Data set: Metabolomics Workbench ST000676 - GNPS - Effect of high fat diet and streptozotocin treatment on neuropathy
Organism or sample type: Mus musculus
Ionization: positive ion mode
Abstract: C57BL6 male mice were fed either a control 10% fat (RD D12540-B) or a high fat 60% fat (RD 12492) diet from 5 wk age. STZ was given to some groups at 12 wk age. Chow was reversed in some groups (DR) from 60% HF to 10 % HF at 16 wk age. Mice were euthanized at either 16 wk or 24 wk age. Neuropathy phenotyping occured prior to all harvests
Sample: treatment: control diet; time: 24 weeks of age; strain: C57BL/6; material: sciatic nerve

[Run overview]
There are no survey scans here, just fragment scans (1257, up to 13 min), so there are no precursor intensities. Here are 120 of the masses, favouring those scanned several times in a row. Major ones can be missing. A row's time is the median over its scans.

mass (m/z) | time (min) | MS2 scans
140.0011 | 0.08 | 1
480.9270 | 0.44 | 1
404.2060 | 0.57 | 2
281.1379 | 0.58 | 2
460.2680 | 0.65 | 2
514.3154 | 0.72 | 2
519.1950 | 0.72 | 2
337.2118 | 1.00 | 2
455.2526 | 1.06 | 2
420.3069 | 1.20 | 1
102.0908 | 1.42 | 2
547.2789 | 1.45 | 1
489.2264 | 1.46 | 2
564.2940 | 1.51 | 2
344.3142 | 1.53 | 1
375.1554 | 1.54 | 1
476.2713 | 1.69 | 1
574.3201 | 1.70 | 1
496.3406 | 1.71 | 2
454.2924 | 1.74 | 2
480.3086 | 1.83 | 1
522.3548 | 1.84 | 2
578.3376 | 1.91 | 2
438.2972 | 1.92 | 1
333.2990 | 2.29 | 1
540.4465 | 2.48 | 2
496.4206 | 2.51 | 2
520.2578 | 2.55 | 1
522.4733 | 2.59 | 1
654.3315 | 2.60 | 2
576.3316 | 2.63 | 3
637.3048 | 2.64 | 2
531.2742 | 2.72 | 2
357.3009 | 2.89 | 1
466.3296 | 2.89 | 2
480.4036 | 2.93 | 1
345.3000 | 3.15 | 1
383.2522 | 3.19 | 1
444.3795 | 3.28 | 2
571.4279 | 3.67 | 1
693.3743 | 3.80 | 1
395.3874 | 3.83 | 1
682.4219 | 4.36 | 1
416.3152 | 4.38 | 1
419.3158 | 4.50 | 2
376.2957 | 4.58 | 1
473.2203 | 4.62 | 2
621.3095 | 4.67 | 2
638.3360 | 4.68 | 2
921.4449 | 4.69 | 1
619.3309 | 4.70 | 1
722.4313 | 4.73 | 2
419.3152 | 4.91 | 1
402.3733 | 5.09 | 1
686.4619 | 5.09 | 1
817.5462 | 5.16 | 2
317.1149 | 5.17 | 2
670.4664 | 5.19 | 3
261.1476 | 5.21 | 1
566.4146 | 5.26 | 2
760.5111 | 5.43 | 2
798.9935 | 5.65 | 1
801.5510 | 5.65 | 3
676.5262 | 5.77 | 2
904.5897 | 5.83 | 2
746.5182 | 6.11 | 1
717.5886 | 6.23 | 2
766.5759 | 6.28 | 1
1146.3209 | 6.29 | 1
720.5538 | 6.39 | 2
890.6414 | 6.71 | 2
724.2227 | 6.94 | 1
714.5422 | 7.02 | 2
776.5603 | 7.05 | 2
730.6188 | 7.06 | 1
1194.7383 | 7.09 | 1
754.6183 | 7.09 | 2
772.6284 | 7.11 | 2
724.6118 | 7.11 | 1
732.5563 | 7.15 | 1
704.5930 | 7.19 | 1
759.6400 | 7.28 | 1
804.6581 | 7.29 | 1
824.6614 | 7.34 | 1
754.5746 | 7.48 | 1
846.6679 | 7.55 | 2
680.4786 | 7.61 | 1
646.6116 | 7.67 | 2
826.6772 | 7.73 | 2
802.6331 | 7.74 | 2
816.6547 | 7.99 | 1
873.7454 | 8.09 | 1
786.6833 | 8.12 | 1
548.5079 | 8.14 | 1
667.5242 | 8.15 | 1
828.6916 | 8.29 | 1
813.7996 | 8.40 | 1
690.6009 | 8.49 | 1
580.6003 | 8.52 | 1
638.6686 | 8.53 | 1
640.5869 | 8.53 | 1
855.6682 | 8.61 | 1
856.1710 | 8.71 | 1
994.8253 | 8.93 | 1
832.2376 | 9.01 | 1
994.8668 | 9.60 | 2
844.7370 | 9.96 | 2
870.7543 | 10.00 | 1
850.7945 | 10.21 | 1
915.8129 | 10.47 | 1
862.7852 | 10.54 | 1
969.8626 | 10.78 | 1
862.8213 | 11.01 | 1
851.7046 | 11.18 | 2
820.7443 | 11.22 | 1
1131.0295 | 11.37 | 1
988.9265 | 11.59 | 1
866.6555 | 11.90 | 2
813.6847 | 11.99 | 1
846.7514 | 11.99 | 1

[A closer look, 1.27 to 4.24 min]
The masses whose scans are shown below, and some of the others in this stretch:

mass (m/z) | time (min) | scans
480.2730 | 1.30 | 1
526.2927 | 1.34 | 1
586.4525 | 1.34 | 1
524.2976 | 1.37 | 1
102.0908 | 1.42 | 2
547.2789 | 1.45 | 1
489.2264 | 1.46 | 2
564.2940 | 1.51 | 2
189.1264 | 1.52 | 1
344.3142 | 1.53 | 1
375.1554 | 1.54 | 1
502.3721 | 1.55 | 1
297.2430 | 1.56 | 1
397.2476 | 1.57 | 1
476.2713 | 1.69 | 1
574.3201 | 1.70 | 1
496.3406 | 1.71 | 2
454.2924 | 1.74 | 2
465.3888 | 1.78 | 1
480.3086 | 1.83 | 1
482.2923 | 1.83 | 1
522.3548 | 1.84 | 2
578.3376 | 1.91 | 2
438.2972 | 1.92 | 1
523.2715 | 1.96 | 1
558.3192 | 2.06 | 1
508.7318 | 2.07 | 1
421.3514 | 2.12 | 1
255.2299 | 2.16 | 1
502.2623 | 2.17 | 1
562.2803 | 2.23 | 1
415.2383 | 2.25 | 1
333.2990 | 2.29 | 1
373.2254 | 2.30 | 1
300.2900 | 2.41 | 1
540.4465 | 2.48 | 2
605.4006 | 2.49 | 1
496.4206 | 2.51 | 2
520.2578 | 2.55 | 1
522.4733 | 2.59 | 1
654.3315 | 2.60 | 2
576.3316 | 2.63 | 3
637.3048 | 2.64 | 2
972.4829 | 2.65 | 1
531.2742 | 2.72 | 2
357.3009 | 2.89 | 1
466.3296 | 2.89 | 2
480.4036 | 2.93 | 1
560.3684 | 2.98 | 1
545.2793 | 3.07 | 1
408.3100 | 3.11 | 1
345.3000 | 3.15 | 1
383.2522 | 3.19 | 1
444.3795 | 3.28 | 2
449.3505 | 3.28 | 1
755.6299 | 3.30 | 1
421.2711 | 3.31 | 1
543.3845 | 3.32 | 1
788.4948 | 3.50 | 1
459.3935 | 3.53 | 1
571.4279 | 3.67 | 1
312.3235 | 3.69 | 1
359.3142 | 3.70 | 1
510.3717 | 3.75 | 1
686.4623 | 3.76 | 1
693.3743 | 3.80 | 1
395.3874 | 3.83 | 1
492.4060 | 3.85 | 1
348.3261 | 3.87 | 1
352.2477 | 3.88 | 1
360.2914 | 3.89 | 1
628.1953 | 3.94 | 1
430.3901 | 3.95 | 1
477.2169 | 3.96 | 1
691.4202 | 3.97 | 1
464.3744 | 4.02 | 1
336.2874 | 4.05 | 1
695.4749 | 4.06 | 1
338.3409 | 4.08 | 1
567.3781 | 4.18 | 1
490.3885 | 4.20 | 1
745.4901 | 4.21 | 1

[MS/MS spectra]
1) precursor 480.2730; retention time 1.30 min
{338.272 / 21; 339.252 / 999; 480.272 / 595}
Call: The ion is C22H43NO8P+. Class: Glycerophospholipids.
Peak assignments:
480.272 C22H43NO8P+ precursor
339.252 C20H35O4+

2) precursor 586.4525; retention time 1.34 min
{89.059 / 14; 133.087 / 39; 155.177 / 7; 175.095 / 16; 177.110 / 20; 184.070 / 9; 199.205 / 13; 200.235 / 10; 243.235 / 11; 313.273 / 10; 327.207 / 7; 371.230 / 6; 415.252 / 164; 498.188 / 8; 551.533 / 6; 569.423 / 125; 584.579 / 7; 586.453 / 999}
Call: Ion C29H64NO10+, likely [M+NH4]+ of C29H60O10; structure open. Class: Organooxygen compounds.
Peak assignments:
586.453 C29H64NO10+ precursor
569.423 C29H61O10+ (loss of NH3)
415.252 C18H39O10+
313.273 C19H37O3+
199.205 C13H27O+
175.095 C8H15O4+
89.059 C4H9O2+
Ranked candidates for C29H60O10 [M+NH4]+:
CCCCCCCCCCCOCCOCCOCCOCCOCCOCCOCCOCCOCCO: 24%
CCCCCCCCCC(C)OCCOCCOCCOCCOCCOCCOCCOCCOCCO (in silico): 5%
none of these: 71%

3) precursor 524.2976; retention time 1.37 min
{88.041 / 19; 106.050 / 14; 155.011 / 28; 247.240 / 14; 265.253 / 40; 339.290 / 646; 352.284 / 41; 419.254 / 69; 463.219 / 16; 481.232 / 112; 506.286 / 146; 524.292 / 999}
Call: Level 3: C24H46NO9P | [M+H]+ | LPS 18:1 or isomer. Compound class: lysophosphatidylserine.
Peak assignments:
524.292 C24H47NO9P+ precursor
506.286 C24H45NO8P+ (loss of H2O)
419.254 C21H40O6P+
352.284 C21H38NO3+
339.290 C21H39O3+
265.253 C18H33O+
155.011 C3H8O5P+
106.050 C3H8NO3+

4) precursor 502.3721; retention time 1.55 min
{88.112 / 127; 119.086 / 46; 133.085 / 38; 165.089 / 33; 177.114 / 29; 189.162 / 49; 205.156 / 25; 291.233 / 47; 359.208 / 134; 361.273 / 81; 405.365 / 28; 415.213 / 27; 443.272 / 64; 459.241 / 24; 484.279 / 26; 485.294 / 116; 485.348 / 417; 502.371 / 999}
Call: The ion is C27H52NO7+.
Peak assignments:
502.371 C27H52NO7+ precursor
485.348 C27H49O7+ (loss of NH3)
359.208 C18H31O7+
119.086 C9H11+

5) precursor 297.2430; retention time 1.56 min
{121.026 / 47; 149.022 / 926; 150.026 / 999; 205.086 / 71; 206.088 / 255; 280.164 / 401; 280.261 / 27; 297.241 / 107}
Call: Tentative composition C18H33O3+. This ion alone may not settle the call. Much of the strong signal is not assigned to this ion.

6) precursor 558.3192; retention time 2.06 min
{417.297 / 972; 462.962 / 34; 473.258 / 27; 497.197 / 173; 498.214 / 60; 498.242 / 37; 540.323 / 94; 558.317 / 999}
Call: The ion is C28H49NO8P+. Class: Glycerophospholipids. A better scan would help confirm this.
Peak assignments:
558.317 C28H49NO8P+ precursor
417.297 C26H41O4+

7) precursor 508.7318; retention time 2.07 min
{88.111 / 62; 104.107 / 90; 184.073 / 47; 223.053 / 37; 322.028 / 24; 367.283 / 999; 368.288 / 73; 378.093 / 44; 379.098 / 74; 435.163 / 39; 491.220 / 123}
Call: Small ions: 104.107 C5H14NO+, 88.111 C5H14N+.

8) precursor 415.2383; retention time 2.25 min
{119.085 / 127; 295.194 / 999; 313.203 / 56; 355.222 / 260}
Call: Formula candidates: C24H35N2O2S+ 0.08. Small ions: 119.085 C9H11+.

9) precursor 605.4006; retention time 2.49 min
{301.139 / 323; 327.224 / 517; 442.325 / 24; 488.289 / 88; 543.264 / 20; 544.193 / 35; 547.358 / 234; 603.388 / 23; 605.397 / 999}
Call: Tentative composition C30H62KO9+. This ion alone may not settle the call.

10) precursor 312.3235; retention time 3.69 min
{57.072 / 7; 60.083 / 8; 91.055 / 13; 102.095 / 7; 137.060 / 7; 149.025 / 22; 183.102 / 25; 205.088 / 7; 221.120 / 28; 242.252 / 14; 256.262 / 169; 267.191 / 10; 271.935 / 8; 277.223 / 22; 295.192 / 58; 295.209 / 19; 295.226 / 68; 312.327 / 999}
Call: Tentative composition C20H42NO+. A better scan would help confirm this.

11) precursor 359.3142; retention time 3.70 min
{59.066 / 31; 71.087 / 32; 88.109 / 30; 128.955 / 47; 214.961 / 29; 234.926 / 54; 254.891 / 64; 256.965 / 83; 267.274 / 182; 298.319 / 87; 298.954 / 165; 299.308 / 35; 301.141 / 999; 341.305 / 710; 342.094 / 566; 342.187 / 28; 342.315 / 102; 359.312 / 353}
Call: The ion is C21H43O4+.

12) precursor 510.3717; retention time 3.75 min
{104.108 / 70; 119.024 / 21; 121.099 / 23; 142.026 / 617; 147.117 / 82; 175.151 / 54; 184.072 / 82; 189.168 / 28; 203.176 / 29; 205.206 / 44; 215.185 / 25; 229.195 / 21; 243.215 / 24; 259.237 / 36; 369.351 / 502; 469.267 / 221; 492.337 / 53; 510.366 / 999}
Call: The ion is C29H53NO4P+. Class: Steroids and steroid derivatives.
Peak assignments:
510.366 C29H53NO4P+ precursor
369.351 C27H45+
184.072 C5H15NO4P+
147.117 C11H15+
142.026 C2H9NO4P+
104.108 C5H14NO+

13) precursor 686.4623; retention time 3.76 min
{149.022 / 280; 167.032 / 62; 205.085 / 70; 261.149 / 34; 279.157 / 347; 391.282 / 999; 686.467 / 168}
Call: Tentative composition C40H64NO8+. This ion alone may not settle the call.
Peak assignments:
686.467 C40H64NO8+ precursor
391.282 C24H39O4+
279.157 C16H23O4+
205.085 C12H13O3+

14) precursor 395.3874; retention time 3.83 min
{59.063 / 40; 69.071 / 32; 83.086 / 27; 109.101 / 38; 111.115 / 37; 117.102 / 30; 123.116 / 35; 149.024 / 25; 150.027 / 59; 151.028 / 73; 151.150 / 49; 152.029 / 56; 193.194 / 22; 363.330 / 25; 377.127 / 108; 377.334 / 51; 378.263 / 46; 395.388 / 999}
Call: Tentative composition C26H51O2+. A better scan would help confirm this.

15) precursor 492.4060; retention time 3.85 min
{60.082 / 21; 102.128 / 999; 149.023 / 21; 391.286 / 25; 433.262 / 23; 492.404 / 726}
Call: Tentative composition C30H54NO4+.

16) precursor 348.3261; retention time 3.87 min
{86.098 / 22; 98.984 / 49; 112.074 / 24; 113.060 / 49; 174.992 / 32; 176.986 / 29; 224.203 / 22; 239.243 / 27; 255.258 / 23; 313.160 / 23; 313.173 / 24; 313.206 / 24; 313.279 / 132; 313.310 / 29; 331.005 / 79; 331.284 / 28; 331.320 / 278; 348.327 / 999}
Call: Tentative composition C23H42NO+.

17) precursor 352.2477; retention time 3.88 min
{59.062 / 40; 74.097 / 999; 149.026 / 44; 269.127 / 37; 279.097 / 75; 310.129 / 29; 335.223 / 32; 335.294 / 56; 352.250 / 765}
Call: The ion is C20H34NO4+. A better scan would help confirm this.
Peak assignments:
352.250 C20H34NO4+ precursor
74.097 C4H12N+

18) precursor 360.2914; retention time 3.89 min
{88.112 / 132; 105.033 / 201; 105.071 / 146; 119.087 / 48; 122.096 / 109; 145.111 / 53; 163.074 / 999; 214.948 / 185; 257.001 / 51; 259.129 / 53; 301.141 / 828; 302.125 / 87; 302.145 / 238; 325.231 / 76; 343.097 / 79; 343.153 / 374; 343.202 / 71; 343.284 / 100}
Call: Tentative composition C23H38NO2+. A better scan would help confirm this.

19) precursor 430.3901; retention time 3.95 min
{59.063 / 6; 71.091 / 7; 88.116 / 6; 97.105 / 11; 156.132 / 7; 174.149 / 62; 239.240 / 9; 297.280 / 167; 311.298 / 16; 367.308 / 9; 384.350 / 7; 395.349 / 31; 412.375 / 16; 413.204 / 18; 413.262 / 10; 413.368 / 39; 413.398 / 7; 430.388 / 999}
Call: Ion C25H52NO4+, likely [M+H]+ of C25H51NO4; structure open. A better scan would help confirm this.
Peak assignments:
430.388 C25H52NO4+ precursor
412.375 C25H50NO3+ (loss of H2O)
395.349 C25H47O3+ (loss of H2O + NH3)
297.280 C19H37O2+
174.149 C9H20NO2+
Ranked candidates for C25H51NO4 [M+H]+:
CCCCCCCCCCCCCCCC(=O)OC(C)CN(CC(C)O)CC(C)O (in silico): 14%
none of these: 86%

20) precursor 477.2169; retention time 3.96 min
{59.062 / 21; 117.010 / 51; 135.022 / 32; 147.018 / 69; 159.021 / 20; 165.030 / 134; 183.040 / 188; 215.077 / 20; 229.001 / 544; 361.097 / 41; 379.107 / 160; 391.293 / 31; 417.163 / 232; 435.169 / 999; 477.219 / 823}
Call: Tentative composition C22H39O7P2+. Class: Benzene and substituted derivatives.
Peak assignments:
477.219 C22H39O7P2+ precursor
435.169 C19H33O7P2+ (loss of C3H6)
379.107 C15H25O7P2+ (loss of C7H14)
361.097 C15H23O6P2+
229.001 C5H11O6P2+
165.030 C5H10O4P+

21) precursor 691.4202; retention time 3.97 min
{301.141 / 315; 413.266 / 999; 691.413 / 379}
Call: Tentative composition C40H60NaO8+. A better scan would help confirm this.

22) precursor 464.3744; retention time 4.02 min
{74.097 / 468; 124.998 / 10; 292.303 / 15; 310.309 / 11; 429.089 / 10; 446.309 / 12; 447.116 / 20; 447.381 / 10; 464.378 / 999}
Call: Formula candidates: C28H50NO4+ 0.53. Small ions: 74.097 C4H12N+.

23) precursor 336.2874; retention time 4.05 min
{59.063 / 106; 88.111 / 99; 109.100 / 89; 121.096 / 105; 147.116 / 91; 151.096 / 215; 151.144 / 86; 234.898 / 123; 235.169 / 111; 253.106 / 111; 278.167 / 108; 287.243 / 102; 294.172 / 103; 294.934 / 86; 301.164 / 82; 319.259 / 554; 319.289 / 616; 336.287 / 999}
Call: Tentative composition C21H38NO2+. A better scan would help confirm this.

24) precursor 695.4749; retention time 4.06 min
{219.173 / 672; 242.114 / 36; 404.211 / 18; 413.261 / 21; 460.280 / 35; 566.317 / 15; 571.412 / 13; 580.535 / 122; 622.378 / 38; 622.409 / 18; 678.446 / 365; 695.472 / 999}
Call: Tentative composition C40H63N4O6+.
Peak assignments:
695.472 C40H63N4O6+ precursor
678.446 C40H60N3O6+ (loss of NH3)
460.280 C25H38N3O5+
219.173 C15H23O+

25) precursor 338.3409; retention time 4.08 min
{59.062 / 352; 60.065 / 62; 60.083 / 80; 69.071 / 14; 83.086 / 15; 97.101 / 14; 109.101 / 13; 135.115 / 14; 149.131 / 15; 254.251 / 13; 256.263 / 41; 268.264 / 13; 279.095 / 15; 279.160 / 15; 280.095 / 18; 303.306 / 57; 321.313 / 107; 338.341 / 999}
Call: The ion is C22H44NO+.

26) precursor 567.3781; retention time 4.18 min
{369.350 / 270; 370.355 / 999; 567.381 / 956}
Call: Ion C29H56N2NaO5S+, likely [M+Na]+ of C29H56N2O5S; structure open. Class: Fatty Acyls. This ion alone may not settle the call.

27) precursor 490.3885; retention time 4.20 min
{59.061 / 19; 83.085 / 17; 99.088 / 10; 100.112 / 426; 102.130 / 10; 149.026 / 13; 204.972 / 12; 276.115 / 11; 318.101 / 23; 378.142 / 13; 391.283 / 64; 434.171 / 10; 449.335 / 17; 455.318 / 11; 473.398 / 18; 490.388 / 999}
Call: Formula candidates: C30H52NO4+ 0.27. Small ions: 100.112 C6H14N+.

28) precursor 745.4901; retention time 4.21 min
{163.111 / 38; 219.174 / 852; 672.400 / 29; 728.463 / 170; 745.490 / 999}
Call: Tentatively CC(C)(C)c1cc(Cn2c(=O)n(Cc3cc(C(C)(C)C)c(O)c(C(C)(C)C)c3)c(=O)n(Cc3cc(C(C)(C)C)c(O)c(C(C)(C)C)c3)c2=O)ccc1O (C44H61N3O6, [M+NH4]+). Class: Benzene and substituted derivatives.
Peak assignments:
745.490 C44H65N4O6+ precursor
728.463 C44H62N3O6+ (loss of NH3)
219.174 C15H23O+
163.111 C11H15O+
Ranked candidates for C44H61N3O6 [M+NH4]+:
CC(C)(C)c1cc(Cn2c(=O)n(Cc3cc(C(C)(C)C)c(O)c(C(C)(C)C)c3)c(=O)n(Cc3cc(C(C)(C)C)c(O)c(C(C)(C)C)c3)c2=O)ccc1O: 67%
none of these: 33%

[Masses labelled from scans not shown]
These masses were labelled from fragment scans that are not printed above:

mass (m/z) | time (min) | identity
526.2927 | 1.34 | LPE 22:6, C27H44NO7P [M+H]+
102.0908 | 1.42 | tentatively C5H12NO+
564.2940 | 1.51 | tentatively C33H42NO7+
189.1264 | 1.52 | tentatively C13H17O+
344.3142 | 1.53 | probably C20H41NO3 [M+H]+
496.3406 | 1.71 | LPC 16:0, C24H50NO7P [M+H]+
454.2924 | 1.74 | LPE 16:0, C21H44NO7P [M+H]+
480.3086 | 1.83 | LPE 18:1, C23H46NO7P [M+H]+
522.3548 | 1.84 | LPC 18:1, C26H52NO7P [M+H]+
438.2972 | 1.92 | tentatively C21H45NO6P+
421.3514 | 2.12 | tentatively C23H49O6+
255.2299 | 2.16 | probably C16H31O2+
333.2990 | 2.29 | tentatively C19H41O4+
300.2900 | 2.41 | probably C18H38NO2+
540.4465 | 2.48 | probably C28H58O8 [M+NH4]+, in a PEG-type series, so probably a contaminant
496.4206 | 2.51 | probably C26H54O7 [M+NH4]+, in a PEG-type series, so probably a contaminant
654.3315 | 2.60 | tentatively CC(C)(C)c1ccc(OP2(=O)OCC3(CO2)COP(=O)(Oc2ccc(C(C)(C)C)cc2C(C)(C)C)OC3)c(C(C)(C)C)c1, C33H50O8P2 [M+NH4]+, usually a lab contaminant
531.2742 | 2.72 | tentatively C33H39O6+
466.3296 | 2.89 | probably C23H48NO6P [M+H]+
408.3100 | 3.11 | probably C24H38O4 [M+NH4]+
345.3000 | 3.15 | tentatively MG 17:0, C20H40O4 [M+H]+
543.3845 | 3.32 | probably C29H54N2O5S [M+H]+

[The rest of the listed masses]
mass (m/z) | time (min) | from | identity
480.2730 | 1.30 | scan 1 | C22H43NO8P+
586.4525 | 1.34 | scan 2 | probably C29H60O10 [M+NH4]+
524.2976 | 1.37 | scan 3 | tentatively LPS 18:1 or an isomer, C24H46NO9P [M+H]+
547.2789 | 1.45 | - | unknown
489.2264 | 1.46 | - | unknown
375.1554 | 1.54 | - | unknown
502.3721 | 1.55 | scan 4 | C27H52NO7+
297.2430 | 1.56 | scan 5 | tentatively C18H33O3+ (the spectrum may be mixed)
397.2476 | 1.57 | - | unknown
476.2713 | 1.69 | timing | probably [M+Na]+ of the molecule that gives 454.2924 (LPE 16:0)
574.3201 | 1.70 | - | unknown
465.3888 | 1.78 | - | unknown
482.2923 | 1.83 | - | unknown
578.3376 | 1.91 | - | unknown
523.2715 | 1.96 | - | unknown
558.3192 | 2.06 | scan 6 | probably C28H49NO8P+
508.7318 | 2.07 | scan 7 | unknown
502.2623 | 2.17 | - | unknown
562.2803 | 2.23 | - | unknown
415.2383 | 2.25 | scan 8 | unknown
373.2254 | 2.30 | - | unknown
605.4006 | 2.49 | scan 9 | tentatively C30H62KO9+
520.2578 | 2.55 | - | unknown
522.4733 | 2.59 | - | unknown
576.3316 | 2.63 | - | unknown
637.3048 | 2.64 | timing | probably [M+H]+ of the molecule that gives 654.3315 (C33H50O8P2), usually a lab contaminant
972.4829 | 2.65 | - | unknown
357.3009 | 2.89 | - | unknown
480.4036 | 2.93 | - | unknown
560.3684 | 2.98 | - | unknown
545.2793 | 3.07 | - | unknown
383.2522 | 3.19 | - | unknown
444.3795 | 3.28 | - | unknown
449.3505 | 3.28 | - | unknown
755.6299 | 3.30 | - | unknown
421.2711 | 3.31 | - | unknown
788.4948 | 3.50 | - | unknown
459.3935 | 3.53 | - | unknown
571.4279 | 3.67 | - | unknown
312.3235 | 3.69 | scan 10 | tentatively C20H42NO+
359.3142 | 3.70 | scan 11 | probably C21H43O4+
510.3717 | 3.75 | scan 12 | C29H53NO4P+
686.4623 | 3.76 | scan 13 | tentatively C40H64NO8+
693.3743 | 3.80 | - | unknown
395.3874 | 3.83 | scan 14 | tentatively C26H51O2+
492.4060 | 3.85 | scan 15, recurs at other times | tentatively C30H54NO4+ (perhaps background, or a peak's tail)
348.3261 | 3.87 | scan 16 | tentatively C23H42NO+
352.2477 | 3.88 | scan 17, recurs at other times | probably C20H34NO4+ (perhaps background, or a peak's tail)
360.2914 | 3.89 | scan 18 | tentatively C23H38NO2+
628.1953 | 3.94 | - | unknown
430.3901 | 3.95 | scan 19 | probably C25H51NO4 [M+H]+
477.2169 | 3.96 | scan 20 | tentatively C22H39O7P2+
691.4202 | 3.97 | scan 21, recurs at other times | tentatively C40H60NaO8+ (perhaps background, or a peak's tail)
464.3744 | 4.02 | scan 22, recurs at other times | unknown (perhaps background, or a peak's tail)
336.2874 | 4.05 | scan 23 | tentatively C21H38NO2+
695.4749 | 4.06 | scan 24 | tentatively C40H63N4O6+
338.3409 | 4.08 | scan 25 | probably C22H44NO+
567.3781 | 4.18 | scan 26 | probably C29H56N2O5S [M+Na]+
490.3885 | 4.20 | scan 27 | unknown
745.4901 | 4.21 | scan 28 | tentatively CC(C)(C)c1cc(Cn2c(=O)n(Cc3cc(C(C)(C)C)c(O)c(C(C)(C)C)c3)c(=O)n(Cc3cc(C(C)(C)C)c(O)c(C(C)(C)C)c3)c2=O)ccc1O, C44H61N3O6 [M+NH4]+, usually a lab contaminant

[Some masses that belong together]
- At 1.74 min, 2 masses probably come from one molecule, LPE 16:0 (C21H44NO7P): 454.2924 [M+H]+ and 476.2713 [M+Na]+.
- At 2.60 min, 2 masses probably come from one molecule, tentatively CC(C)(C)c1ccc(OP2(=O)OCC3(CO2)COP(=O)(Oc2ccc(C(C)(C)C)cc2C(C)(C)C)OC3)c(C(C)(C)C)c1 (C33H50O8P2), usually a lab contaminant: 654.3315 [M+NH4]+ and 637.3048 [M+H]+.